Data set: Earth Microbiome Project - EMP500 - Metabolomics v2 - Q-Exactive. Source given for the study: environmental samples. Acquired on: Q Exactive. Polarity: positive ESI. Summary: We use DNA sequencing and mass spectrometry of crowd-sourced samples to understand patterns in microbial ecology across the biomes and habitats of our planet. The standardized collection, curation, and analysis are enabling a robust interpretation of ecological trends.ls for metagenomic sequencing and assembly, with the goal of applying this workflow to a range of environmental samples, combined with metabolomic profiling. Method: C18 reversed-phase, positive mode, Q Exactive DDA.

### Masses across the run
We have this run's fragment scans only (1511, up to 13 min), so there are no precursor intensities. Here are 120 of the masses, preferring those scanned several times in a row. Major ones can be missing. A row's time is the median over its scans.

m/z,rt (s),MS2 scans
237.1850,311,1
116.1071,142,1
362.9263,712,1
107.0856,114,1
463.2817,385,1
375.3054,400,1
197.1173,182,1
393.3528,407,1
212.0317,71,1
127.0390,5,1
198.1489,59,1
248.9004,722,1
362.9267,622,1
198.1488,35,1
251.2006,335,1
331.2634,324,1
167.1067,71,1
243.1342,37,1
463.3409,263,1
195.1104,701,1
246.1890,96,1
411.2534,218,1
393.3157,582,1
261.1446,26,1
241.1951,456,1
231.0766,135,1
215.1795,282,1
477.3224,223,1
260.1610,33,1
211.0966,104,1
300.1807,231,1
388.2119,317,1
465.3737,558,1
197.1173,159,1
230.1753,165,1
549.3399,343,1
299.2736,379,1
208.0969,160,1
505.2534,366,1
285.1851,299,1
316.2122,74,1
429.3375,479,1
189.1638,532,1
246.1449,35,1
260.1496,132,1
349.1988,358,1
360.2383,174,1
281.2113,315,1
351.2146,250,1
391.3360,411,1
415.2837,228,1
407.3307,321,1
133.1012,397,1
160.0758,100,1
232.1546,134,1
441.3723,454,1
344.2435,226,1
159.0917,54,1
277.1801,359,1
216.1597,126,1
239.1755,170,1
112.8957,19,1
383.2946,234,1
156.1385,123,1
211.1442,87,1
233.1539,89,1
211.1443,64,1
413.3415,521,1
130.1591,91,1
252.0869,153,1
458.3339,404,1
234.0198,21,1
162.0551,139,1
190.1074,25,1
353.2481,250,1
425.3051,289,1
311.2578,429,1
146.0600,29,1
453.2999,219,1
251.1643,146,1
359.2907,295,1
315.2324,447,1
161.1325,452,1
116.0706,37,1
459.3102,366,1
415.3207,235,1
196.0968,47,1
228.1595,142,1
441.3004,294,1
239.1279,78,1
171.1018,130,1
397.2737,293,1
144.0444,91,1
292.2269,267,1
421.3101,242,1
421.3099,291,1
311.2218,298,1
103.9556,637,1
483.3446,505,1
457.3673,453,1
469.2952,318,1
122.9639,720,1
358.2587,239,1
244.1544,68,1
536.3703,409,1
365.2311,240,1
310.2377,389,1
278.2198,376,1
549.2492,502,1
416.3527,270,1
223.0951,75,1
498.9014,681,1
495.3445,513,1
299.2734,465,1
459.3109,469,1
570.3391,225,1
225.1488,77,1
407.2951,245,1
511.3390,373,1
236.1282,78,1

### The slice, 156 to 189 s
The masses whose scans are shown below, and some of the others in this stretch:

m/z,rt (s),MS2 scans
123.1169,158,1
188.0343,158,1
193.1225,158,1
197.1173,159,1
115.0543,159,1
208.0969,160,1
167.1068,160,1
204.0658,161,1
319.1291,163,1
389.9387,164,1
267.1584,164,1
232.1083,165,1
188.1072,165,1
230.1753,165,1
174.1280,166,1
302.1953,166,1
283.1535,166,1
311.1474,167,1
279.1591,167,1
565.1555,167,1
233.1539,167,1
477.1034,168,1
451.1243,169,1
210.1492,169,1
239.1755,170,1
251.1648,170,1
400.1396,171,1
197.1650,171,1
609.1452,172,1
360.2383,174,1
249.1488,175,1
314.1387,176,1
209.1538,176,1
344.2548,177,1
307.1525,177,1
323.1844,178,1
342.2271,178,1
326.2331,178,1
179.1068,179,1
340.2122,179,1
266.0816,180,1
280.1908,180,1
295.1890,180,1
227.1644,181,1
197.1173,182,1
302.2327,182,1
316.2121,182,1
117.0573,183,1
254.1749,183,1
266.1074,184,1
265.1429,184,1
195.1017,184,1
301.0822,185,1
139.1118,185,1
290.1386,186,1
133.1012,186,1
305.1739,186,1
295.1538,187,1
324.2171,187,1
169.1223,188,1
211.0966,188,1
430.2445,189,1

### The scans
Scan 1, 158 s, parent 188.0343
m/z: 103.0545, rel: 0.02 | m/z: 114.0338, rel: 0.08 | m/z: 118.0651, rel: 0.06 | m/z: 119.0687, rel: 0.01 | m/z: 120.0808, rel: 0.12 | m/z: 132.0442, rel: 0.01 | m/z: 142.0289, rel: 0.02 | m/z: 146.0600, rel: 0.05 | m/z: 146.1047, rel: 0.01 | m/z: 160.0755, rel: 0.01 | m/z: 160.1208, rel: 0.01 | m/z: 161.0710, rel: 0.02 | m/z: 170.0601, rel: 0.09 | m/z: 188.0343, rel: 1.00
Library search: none. No confident formula. Precursor loses CH2O2 to 142.0289, C2H2O3 to 114.0338.

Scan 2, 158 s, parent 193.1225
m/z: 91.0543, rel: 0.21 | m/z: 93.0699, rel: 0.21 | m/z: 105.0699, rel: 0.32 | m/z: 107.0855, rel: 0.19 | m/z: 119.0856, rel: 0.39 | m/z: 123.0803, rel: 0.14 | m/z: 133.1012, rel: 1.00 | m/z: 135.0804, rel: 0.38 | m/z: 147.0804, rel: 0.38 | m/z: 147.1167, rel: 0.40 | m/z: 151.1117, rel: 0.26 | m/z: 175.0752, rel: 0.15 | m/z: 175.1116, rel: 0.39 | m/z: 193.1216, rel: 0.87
Likely Jasmonic acid, CCC=CCC1C(=O)CCC1CC(=O)O or a close isomer (C12H18O3, [M+H-H2O]+).
Assigned peaks:
  91.0543 = C7H7+
  93.0699 = C7H9+
  105.0699 = C8H9+ loss of C4H8O2
  107.0855 = C8H11+ loss of C4H6O2
  119.0856 = C9H11+ loss of C3H6O2
  123.0803 = C8H11O+ loss of C4H6O
  135.0804 = C9H11O+ loss of C3H6O
  147.0804 = C10H11O+ loss of C2H6O
  151.1117 = C10H15O+ loss of C2H2O
  175.1116 = C12H15O+ loss of H2O
  193.1216 = precursor
Ranked candidates for C12H18O3 [M+H-H2O]+:
  Jasmonic acid, CCC=CCC1C(=O)CCC1CC(=O)O (0.22)
  other (0.78)

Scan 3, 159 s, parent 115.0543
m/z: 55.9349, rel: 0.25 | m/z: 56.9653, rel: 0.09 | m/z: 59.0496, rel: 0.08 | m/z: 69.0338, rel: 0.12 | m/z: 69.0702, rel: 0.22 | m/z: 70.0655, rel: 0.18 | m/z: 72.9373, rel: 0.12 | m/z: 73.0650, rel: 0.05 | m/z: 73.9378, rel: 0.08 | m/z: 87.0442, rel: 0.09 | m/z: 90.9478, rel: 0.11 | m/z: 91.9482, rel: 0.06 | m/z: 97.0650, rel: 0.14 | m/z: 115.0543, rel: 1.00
Likely inorganic or metal-containing ion. This scan alone may not settle the call.

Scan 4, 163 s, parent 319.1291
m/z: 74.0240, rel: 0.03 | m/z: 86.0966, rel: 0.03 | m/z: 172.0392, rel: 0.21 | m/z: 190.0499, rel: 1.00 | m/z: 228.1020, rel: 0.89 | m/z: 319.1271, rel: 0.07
Likely formula C16H18N2O5 ([M+H]+, ion C16H19N2O5+). This scan alone may not settle the call.
Assigned peaks:
  172.0392 = C10H6NO2+
  190.0499 = C10H8NO3+
  228.1020 = C14H14NO2+ loss of C2H5NO3
  319.1271 = precursor

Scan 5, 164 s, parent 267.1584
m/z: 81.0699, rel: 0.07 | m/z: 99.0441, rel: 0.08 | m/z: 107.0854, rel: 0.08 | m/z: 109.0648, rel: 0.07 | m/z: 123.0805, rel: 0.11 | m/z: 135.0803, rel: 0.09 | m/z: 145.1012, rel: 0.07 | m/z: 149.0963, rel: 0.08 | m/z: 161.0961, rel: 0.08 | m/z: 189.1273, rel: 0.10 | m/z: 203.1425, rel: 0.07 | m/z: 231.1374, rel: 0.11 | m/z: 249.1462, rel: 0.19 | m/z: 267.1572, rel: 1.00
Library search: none. No confident formula. Precursor loses 2 H2O to 231.1374, CH2O2 + H2O to 203.1425. Fragments with one fitting formula: 149.0963 C10H13O+, 135.0803 C9H11O+, 123.0805 C8H11O+, 109.0648 C7H9O+, 107.0854 C8H11+, 99.0441 C5H7O2+, 81.0699 C6H9+.

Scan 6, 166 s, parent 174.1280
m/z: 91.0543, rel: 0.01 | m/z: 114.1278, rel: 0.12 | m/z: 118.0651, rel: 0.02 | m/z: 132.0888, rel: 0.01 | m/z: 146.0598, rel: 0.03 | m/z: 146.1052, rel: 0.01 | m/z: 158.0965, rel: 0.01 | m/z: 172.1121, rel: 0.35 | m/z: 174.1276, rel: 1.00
The ion is C12H16N+.

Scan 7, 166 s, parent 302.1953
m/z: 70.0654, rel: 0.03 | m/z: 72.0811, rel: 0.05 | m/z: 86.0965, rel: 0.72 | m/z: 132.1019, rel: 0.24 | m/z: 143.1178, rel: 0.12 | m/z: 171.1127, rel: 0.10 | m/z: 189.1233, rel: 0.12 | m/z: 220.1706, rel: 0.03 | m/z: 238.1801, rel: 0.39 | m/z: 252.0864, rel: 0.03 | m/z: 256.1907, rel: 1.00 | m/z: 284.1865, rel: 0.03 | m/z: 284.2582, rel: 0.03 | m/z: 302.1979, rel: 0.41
Likely formula C15H27NO5 ([M+H]+, ion C15H28NO5+). This scan alone may not settle the call.
Assigned peaks:
  72.0811 = C4H10N+
  86.0965 = C5H12N+
  132.1019 = C6H14NO2+
  238.1801 = C14H24NO2+ loss of CH2O2 + H2O
  256.1907 = C14H26NO3+ loss of CH2O2
  302.1979 = precursor

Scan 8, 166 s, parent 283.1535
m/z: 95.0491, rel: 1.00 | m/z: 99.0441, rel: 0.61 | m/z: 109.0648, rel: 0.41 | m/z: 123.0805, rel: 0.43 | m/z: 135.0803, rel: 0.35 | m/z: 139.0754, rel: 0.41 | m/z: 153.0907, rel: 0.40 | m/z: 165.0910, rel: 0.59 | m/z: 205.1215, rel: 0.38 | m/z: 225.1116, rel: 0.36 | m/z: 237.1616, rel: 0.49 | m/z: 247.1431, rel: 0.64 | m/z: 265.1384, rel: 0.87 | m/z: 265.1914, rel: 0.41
Likely formula C15H22O5 ([M+H]+, ion C15H23O5+).
Assigned peaks:
  95.0491 = C6H7O+
  99.0441 = C5H7O2+
  109.0648 = C7H9O+
  123.0805 = C8H11O+
  135.0803 = C9H11O+
  139.0754 = C8H11O2+
  153.0907 = C9H13O2+
  165.0910 = C10H13O2+
  205.1215 = C13H17O2+ loss of C2H6O3
  225.1116 = C12H17O4+ loss of C3H6O
Ranked candidates for C15H22O5 [M+H]+:
  artemisinin, CC1CCC2C(C)C(=O)OC3OC4(C)CCC1C32OO4 (0.28)
  CCC1C(=O)OC2OC3(C)CCC4CCCC1C42OO3 (0.07)
  CC1COC2OC3(C)CCC4C(C)C(=O)CC1C24OO3 (0.06)
  CC1CCC2CC(=O)OC3(C)OC4(C)CCC1C23OO4 (0.06)
  CC12CC3OC4CCC(=O)OC4CC3OC1CCCO2 (0.05)
  other (0.48)

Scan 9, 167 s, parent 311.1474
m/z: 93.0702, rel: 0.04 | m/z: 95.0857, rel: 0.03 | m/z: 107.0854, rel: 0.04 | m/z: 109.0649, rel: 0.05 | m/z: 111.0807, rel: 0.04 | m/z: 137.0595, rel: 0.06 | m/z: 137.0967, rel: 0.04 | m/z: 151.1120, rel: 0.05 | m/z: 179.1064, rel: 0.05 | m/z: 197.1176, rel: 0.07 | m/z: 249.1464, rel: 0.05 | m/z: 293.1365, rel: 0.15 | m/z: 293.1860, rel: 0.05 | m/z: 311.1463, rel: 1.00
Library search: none. No confident formula. Precursor loses H2O to 293.1365. Fragments with one fitting formula: 151.1120 C10H15O+, 111.0807 C7H11O+, 109.0649 C7H9O+, 107.0854 C8H11+, 95.0857 C7H11+, 93.0702 C7H9+.

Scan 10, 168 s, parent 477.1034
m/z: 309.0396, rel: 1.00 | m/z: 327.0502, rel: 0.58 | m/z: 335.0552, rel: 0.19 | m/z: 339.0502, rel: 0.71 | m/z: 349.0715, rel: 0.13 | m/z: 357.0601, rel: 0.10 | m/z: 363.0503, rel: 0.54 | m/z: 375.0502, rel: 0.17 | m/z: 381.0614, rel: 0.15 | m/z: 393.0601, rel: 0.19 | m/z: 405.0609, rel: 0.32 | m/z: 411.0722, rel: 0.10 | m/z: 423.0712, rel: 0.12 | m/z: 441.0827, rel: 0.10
Likely formula C22H20O12 ([M+H]+, ion C22H21O12+). Likely class: Anthracenes.
Assigned peaks:
  309.0396 = C17H9O6+
  327.0502 = C17H11O7+
  335.0552 = C19H11O6+
  339.0502 = C18H11O7+
  349.0715 = C20H13O6+
  357.0601 = C18H13O8+
  363.0503 = C20H11O7+
  375.0502 = C21H11O7+
  381.0614 = C20H13O8+
  393.0601 = C21H13O8+
  405.0609 = C22H13O8+
  411.0722 = C21H15O9+
  423.0712 = C22H15O9+ loss of 3 H2O
  441.0827 = C22H17O10+ loss of 2 H2O

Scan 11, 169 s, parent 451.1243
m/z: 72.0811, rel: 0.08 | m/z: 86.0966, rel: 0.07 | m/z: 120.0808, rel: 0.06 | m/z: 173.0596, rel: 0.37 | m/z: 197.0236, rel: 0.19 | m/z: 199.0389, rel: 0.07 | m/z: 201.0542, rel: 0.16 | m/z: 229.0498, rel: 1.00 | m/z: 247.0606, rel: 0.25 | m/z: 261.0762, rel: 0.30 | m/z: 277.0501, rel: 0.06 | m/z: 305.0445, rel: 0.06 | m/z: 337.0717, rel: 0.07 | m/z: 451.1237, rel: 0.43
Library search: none. No confident formula. Fragments with one fitting formula: 120.0808 C8H10N+, 86.0966 C5H12N+, 72.0811 C4H10N+.

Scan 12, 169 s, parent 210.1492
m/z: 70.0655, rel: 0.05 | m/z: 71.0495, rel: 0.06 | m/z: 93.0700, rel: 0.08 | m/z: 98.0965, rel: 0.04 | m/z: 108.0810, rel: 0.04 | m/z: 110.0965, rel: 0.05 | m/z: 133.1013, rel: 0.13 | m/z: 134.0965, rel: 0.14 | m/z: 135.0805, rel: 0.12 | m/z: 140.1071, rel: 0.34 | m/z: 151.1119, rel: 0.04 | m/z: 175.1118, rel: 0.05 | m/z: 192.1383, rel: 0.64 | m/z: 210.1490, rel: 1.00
Likely formula C12H19NO2 ([M+H]+, ion C12H20NO2+).
Assigned peaks:
  70.0655 = C4H8N+
  71.0495 = C4H7O+
  93.0700 = C7H9+
  98.0965 = C6H12N+
  108.0810 = C7H10N+
  110.0965 = C7H12N+
  134.0965 = C9H12N+ loss of C3H8O2
  135.0805 = C9H11O+ loss of C3H9NO
  140.1071 = C8H14NO+ loss of C4H6O
  151.1119 = C10H15O+ loss of C2H5NO
  175.1118 = C12H15O+ loss of H2O + NH3
  192.1383 = C12H18NO+ loss of H2O
  210.1490 = precursor

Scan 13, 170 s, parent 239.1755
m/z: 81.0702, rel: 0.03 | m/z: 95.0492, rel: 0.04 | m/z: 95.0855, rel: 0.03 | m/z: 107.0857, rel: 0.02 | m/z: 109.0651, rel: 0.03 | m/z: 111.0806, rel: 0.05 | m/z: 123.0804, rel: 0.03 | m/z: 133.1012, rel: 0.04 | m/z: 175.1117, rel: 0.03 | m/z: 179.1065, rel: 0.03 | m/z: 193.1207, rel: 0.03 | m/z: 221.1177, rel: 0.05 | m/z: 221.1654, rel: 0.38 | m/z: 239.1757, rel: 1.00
The ion is C13H23N2O2+.
Assigned peaks:
  81.0702 = C6H9+
  95.0492 = C6H7O+
  95.0855 = C7H11+
  107.0857 = C8H11+
  109.0651 = C7H9O+
  111.0806 = C7H11O+
  123.0804 = C8H11O+
  175.1117 = C12H15O+
  179.1065 = C11H15O2+ loss of C2H8N2
  221.1654 = C13H21N2O+ loss of H2O
  239.1757 = precursor

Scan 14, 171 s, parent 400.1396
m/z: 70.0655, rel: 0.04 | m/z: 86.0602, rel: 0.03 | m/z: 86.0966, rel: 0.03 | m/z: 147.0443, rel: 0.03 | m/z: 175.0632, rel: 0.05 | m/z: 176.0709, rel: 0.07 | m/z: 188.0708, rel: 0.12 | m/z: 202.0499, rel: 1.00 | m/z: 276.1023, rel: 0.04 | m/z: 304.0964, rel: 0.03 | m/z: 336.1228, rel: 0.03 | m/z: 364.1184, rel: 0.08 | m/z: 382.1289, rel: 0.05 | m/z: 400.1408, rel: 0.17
Best ion formula, uncertain: C21H22NO7+.
Assigned peaks:
  70.0655 = C4H8N+
  176.0709 = C10H10NO2+
  188.0708 = C11H10NO2+
  202.0499 = C11H8NO3+
  276.1023 = C18H14NO2+
  364.1184 = C21H18NO5+ loss of 2 H2O
  382.1289 = C21H20NO6+ loss of H2O
  400.1408 = precursor

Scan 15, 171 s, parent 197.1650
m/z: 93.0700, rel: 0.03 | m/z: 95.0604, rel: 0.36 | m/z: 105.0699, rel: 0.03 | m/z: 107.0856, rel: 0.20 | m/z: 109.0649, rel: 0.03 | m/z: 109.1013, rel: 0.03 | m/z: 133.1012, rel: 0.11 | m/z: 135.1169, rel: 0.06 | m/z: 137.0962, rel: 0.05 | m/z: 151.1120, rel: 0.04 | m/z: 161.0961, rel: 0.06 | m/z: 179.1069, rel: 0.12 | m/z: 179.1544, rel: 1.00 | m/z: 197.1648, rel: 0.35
The ion is C11H21N2O+.
Assigned peaks:
  95.0604 = C5H7N2+
  107.0856 = C8H11+ loss of C3H10N2O
  137.0962 = C9H13O+ loss of C2H8N2
  151.1120 = C10H15O+ loss of CH6N2
  179.1544 = C11H19N2+ loss of H2O
  197.1648 = precursor

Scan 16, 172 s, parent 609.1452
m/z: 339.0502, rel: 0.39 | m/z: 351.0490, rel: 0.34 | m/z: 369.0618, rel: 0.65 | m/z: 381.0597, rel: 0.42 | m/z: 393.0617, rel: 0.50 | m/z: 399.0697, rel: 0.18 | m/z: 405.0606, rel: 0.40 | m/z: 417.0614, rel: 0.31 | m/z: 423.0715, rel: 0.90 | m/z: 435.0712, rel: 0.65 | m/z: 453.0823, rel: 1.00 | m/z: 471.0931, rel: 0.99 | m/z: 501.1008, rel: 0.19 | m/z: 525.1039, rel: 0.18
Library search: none. No confident formula.

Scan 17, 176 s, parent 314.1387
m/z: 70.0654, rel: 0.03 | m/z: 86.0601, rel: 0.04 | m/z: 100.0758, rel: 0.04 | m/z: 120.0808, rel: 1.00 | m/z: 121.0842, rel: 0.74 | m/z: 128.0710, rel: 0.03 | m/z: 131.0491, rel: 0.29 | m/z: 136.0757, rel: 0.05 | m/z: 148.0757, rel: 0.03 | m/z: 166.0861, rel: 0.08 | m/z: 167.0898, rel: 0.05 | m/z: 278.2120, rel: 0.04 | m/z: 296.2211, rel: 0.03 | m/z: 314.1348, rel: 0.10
Likely formula C18H19NO4 ([M+H]+, ion C18H20NO4+). Likely class: Carboxylic acids and derivatives.
Assigned peaks:
  100.0758 = C5H10NO+
  120.0808 = C8H10N+
  131.0491 = C9H7O+
  136.0757 = C8H10NO+
  166.0861 = C9H12NO2+

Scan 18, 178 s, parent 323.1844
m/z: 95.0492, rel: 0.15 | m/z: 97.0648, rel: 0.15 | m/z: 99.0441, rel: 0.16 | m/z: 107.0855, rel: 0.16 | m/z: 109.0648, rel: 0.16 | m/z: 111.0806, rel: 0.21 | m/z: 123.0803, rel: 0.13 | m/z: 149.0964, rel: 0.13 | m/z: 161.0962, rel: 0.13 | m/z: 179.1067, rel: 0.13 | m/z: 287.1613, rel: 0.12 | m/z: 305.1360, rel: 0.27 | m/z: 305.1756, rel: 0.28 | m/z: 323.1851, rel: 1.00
The ion is C18H27O5+.
Assigned peaks:
  95.0492 = C6H7O+
  97.0648 = C6H9O+
  99.0441 = C5H7O2+
  107.0855 = C8H11+
  109.0648 = C7H9O+
  111.0806 = C7H11O+
  123.0803 = C8H11O+
  149.0964 = C10H13O+
  161.0962 = C11H13O+
  179.1067 = C11H15O2+
  305.1756 = C18H25O4+ loss of H2O
  323.1851 = precursor

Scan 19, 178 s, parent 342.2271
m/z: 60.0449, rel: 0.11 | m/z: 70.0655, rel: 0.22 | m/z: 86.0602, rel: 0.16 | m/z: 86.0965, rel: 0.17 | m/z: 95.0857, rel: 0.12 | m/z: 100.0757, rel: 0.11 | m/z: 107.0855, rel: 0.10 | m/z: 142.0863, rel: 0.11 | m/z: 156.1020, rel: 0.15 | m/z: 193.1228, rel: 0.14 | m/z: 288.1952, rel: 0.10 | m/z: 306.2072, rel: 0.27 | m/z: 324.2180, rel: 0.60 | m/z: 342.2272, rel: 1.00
Best ion formula, uncertain: C18H32NO5+.
Assigned peaks:
  60.0449 = C2H6NO+
  70.0655 = C4H8N+
  86.0602 = C4H8NO+
  86.0965 = C5H12N+
  95.0857 = C7H11+
  100.0757 = C5H10NO+
  107.0855 = C8H11+
  142.0863 = C7H12NO2+
  156.1020 = C8H14NO2+
  193.1228 = C12H17O2+
  288.1952 = C18H26NO2+ loss of 3 H2O
  306.2072 = C18H28NO3+ loss of 2 H2O
  324.2180 = C18H30NO4+ loss of H2O
  342.2272 = precursor

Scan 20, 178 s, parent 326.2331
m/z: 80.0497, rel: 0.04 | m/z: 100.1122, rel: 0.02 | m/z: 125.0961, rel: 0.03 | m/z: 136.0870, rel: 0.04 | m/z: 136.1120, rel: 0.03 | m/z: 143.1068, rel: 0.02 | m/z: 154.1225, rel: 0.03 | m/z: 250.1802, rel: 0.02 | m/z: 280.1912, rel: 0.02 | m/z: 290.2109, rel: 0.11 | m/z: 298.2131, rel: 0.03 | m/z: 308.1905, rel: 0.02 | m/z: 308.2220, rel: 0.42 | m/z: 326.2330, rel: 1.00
The ion is C18H32NO4+.
Assigned peaks:
  80.0497 = C5H6N+
  100.1122 = C6H14N+
  125.0961 = C8H13O+
  136.1120 = C9H14N+
  143.1068 = C8H15O2+
  154.1225 = C9H16NO+
  250.1802 = C15H24NO2+ loss of C3H8O2
  280.1912 = C16H26NO3+ loss of C2H6O
  290.2109 = C18H28NO2+ loss of 2 H2O
  308.2220 = C18H30NO3+ loss of H2O
  326.2330 = precursor

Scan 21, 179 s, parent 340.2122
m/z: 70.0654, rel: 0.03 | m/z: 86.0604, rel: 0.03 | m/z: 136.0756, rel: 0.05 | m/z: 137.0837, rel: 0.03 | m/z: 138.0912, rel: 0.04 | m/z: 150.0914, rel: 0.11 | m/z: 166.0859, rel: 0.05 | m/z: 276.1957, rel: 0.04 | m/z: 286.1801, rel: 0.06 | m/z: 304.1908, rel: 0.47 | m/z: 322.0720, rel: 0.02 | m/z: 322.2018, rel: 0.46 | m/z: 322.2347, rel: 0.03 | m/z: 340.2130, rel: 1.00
Likely formula C18H29NO5 ([M+H]+, ion C18H30NO5+).
Assigned peaks:
  70.0654 = C4H8N+
  86.0604 = C4H8NO+
  136.0756 = C8H10NO+
  138.0912 = C8H12NO+
  150.0914 = C9H12NO+
  166.0859 = C9H12NO2+
  276.1957 = C17H26NO2+ loss of CH2O2 + H2O
  286.1801 = C18H24NO2+ loss of 3 H2O
  304.1908 = C18H26NO3+ loss of 2 H2O
  322.2018 = C18H28NO4+ loss of H2O
  340.2130 = precursor

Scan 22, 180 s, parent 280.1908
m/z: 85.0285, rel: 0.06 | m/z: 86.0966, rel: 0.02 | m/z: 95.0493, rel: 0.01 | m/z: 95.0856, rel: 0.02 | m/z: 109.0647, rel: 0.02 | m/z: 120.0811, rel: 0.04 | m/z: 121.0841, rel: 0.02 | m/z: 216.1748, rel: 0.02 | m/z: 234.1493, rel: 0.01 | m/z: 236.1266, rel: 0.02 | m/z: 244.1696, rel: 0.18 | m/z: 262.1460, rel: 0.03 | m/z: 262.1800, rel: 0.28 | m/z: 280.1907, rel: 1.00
The ion is C16H26NO3+.
Assigned peaks:
  85.0285 = C4H5O2+
  86.0966 = C5H12N+
  95.0493 = C6H7O+
  95.0856 = C7H11+
  109.0647 = C7H9O+
  120.0811 = C8H10N+
  216.1748 = C15H22N+ loss of CH2O2 + H2O
  234.1493 = C14H20NO2+ loss of C2H6O
  244.1696 = C16H22NO+ loss of 2 H2O
  262.1800 = C16H24NO2+ loss of H2O
  280.1907 = precursor

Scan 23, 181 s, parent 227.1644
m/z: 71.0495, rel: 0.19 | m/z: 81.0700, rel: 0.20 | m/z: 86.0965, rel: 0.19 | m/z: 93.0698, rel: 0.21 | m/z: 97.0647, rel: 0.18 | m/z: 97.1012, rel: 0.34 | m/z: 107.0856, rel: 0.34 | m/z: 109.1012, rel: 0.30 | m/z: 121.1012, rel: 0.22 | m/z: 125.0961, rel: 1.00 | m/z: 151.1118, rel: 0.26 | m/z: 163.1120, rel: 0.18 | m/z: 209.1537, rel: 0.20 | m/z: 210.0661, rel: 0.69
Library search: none. No confident formula. Precursor loses H2O to 209.1537. Fragments with one fitting formula: 151.1118 C10H15O+, 125.0961 C8H13O+, 109.1012 C8H13+, 107.0856 C8H11+, 97.1012 C7H13+, 97.0647 C6H9O+, 93.0698 C7H9+, 81.0700 C6H9+, 71.0495 C4H7O+.

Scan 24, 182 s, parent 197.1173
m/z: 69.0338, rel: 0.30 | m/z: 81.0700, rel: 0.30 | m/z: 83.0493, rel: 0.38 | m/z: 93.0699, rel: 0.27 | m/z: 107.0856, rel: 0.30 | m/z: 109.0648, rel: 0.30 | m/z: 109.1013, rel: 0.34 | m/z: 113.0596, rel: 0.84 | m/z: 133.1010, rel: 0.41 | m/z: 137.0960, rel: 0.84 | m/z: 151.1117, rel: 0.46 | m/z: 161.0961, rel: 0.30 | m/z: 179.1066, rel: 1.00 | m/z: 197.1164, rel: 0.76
Level 3: related to the [M+H-H2O]+ ion of 3-hydroxy-4-decenoic acid, CCCCCC=CC(O)CC(=O)O, with +CO (+27.9949 Da). Ion formula C11H17O3+. The link is tentative.
Assigned peaks:
  69.0338 = C4H5O+
  81.0700 = C6H9+
  83.0493 = C5H7O+
  93.0699 = C7H9+
  107.0856 = C8H11+ loss of C3H6O3
  109.0648 = C7H9O+ loss of C4H8O2
  109.1013 = C8H13+ loss of C3H4O3
  113.0596 = C6H9O2+ loss of C5H8O
  137.0960 = C9H13O+ loss of C2H4O2
  151.1117 = C10H15O+ loss of CH2O2
  161.0961 = C11H13O+ loss of 2 H2O
  179.1066 = C11H15O2+ loss of H2O
  197.1164 = precursor

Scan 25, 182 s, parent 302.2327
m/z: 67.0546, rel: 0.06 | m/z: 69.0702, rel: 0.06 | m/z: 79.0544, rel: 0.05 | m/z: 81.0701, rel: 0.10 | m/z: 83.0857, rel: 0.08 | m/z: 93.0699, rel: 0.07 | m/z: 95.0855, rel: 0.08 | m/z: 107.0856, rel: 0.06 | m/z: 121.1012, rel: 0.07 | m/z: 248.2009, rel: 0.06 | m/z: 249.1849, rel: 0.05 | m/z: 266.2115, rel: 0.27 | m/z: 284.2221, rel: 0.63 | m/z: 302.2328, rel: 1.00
Likely formula C16H31NO4 ([M+H]+, ion C16H32NO4+).
Assigned peaks:
  67.0546 = C5H7+
  69.0702 = C5H9+
  79.0544 = C6H7+
  81.0701 = C6H9+
  83.0857 = C6H11+
  93.0699 = C7H9+
  95.0855 = C7H11+
  107.0856 = C8H11+
  248.2009 = C16H26NO+ loss of 3 H2O
  249.1849 = C16H25O2+ loss of 2 H2O + NH3
  266.2115 = C16H28NO2+ loss of 2 H2O
  284.2221 = C16H30NO3+ loss of H2O
  302.2328 = precursor
Ranked candidates for C16H31NO4 [M+H]+:
  CC1NC(CCCCCCCC(O)CC(=O)O)CCC1O (in silico) (0.18)
  other (0.82)

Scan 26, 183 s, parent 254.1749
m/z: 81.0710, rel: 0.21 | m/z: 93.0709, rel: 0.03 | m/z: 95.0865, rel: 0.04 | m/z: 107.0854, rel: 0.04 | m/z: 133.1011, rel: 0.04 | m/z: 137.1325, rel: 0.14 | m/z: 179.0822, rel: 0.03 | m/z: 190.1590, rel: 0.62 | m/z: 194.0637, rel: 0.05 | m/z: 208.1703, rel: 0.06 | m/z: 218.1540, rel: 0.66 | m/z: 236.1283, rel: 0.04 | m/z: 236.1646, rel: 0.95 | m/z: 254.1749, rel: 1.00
Likely formula C14H23NO3 ([M+H]+, ion C14H24NO3+).
Assigned peaks:
  95.0865 = C7H11+
  137.1325 = C10H17+
  190.1590 = C13H20N+ loss of CH2O2 + H2O
  208.1703 = C13H22NO+ loss of CH2O2
  218.1540 = C14H20NO+ loss of 2 H2O
  236.1646 = C14H22NO2+ loss of H2O
  254.1749 = precursor

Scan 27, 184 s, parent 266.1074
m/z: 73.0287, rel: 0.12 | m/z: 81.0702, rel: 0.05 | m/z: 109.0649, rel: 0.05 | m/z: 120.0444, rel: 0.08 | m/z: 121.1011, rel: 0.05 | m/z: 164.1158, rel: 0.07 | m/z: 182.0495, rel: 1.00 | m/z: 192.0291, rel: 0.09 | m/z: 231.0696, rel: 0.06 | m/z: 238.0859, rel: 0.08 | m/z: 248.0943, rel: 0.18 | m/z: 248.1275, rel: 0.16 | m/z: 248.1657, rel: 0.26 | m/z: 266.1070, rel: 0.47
Best ion formula, uncertain: C11H16N5OS+.
Assigned peaks:
  81.0702 = C6H9+
  109.0649 = C7H9O+
  120.0444 = C7H6NO+
  182.0495 = C6H8N5S+ loss of C5H8O
  231.0696 = C11H11N4S+ loss of H2O + NH3
  266.1070 = precursor
Ranked candidates for C11H15N5OS [M+H]+:
  CSc1nc(NCC=C(C)CO)c2[nH]cnc2n1 (0.39)
  other (0.61)

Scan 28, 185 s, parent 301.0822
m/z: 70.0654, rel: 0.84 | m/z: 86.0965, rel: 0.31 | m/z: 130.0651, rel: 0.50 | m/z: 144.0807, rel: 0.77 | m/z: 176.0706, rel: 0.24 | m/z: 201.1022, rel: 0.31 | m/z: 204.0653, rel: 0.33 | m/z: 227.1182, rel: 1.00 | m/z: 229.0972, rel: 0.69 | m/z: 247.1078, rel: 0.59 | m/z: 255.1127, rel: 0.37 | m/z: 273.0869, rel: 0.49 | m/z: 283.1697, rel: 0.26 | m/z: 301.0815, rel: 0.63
Likely formula C15H12N2O5 ([M+H]+, ion C15H13N2O5+). This scan alone may not settle the call.
Assigned peaks:
  130.0651 = C9H8N+
  144.0807 = C10H10N+
  176.0706 = C10H10NO2+
  201.1022 = C12H13N2O+ loss of C3O4
  204.0653 = C11H10NO3+ loss of C4H3NO2
  229.0972 = C13H13N2O2+ loss of C2O3
  273.0869 = C14H13N2O4+ loss of CO
  301.0815 = precursor
Ranked candidates for C15H12N2O5 [M+H]+:
  O=C(O)CC(O)c1nc(C(=O)O)cc2c1[nH]c1ccccc12 (in silico) (0.15)
  other (0.85)

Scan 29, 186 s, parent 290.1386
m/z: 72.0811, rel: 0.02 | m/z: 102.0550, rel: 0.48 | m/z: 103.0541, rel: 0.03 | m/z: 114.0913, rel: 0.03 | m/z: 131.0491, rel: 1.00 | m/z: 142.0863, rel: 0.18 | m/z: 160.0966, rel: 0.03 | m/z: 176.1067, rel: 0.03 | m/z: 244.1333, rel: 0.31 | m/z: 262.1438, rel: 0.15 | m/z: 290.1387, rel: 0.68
The ion is C16H20NO4+.
Assigned peaks:
  102.0550 = C4H8NO2+
  131.0491 = C9H7O+
  142.0863 = C7H12NO2+
  244.1333 = C15H18NO2+ loss of CH2O2
  262.1438 = C15H20NO3+ loss of CO
  290.1387 = precursor

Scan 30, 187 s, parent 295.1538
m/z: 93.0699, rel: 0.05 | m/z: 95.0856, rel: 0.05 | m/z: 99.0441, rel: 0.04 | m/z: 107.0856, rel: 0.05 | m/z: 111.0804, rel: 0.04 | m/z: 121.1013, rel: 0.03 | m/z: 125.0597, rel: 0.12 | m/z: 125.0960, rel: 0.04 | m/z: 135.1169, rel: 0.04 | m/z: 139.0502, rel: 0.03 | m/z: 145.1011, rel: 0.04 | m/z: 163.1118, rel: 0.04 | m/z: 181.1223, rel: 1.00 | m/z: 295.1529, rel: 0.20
Best ion formula, uncertain: C16H23O5+.
Assigned peaks:
  93.0699 = C7H9+
  95.0856 = C7H11+
  107.0856 = C8H11+
  125.0597 = C7H9O2+
  163.1118 = C11H15O+
  181.1223 = C11H17O2+
  295.1529 = precursor

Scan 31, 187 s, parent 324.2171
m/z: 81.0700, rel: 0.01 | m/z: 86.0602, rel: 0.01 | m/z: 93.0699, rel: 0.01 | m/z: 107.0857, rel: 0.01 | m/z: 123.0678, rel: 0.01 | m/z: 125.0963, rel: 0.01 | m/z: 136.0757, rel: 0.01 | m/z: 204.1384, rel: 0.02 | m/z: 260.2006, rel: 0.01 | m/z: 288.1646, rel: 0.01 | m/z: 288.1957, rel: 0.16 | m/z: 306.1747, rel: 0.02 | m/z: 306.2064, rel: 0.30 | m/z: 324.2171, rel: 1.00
Likely formula C18H29NO4 ([M+H]+, ion C18H30NO4+).
Assigned peaks:
  204.1384 = C13H18NO+
  288.1957 = C18H26NO2+ loss of 2 H2O
  306.2064 = C18H28NO3+ loss of H2O
  324.2171 = precursor

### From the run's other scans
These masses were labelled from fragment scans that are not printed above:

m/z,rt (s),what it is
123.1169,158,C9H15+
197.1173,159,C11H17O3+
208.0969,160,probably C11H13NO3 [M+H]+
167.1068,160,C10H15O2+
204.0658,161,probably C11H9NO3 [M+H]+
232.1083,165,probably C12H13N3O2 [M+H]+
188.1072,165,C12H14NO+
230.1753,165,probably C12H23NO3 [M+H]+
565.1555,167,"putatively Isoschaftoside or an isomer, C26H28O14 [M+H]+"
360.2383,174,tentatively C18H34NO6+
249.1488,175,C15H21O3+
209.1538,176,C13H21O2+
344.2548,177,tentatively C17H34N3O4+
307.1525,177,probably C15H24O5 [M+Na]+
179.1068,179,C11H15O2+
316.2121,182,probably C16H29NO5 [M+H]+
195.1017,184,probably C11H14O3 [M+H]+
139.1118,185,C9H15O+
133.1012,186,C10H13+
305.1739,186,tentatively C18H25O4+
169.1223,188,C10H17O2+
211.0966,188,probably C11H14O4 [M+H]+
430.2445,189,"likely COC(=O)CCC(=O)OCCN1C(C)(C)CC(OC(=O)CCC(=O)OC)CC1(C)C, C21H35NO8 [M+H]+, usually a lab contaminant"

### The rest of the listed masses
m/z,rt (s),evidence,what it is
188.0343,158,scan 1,unknown
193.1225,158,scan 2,"likely Jasmonic acid or an isomer, C12H18O3 [M+H-H2O]+"
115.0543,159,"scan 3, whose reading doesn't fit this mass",unknown
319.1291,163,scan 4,probably C16H18N2O5 [M+H]+
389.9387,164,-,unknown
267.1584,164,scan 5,unknown
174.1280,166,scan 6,probably C12H16N+
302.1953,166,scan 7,probably C15H27NO5 [M+H]+
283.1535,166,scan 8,probably C15H22O5 [M+H]+
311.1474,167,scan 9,unknown
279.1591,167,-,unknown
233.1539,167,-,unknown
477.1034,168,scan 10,probably C22H20O12 [M+H]+
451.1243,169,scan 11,unknown
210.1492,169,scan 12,probably C12H19NO2 [M+H]+
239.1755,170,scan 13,C13H23N2O2+
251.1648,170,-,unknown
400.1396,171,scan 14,tentatively C21H22NO7+
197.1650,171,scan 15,C11H21N2O+
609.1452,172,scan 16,unknown
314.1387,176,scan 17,probably C18H19NO4 [M+H]+
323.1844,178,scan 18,C18H27O5+
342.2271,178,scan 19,tentatively C18H32NO5+
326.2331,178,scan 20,C18H32NO4+
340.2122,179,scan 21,probably C18H29NO5 [M+H]+
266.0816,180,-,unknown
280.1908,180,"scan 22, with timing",probably [M+H-2H2O]+ of the molecule that gives 316.2121 (C16H29NO5)
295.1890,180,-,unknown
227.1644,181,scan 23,unknown
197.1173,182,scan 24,C11H17O3+
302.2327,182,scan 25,probably C16H31NO4 [M+H]+
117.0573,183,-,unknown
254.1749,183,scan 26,probably C14H23NO3 [M+H]+
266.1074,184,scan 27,tentatively C11H16N5OS+
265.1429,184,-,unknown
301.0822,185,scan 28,probably C15H12N2O5 [M+H]+
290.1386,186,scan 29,C16H20NO4+
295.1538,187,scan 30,tentatively C16H23O5+
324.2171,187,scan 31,probably C18H29NO4 [M+H]+

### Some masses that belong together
- At 182 s, 2 masses probably come from one molecule, C16H29NO5: 316.2121 [M+H]+ and 280.1908 [M+H-2H2O]+.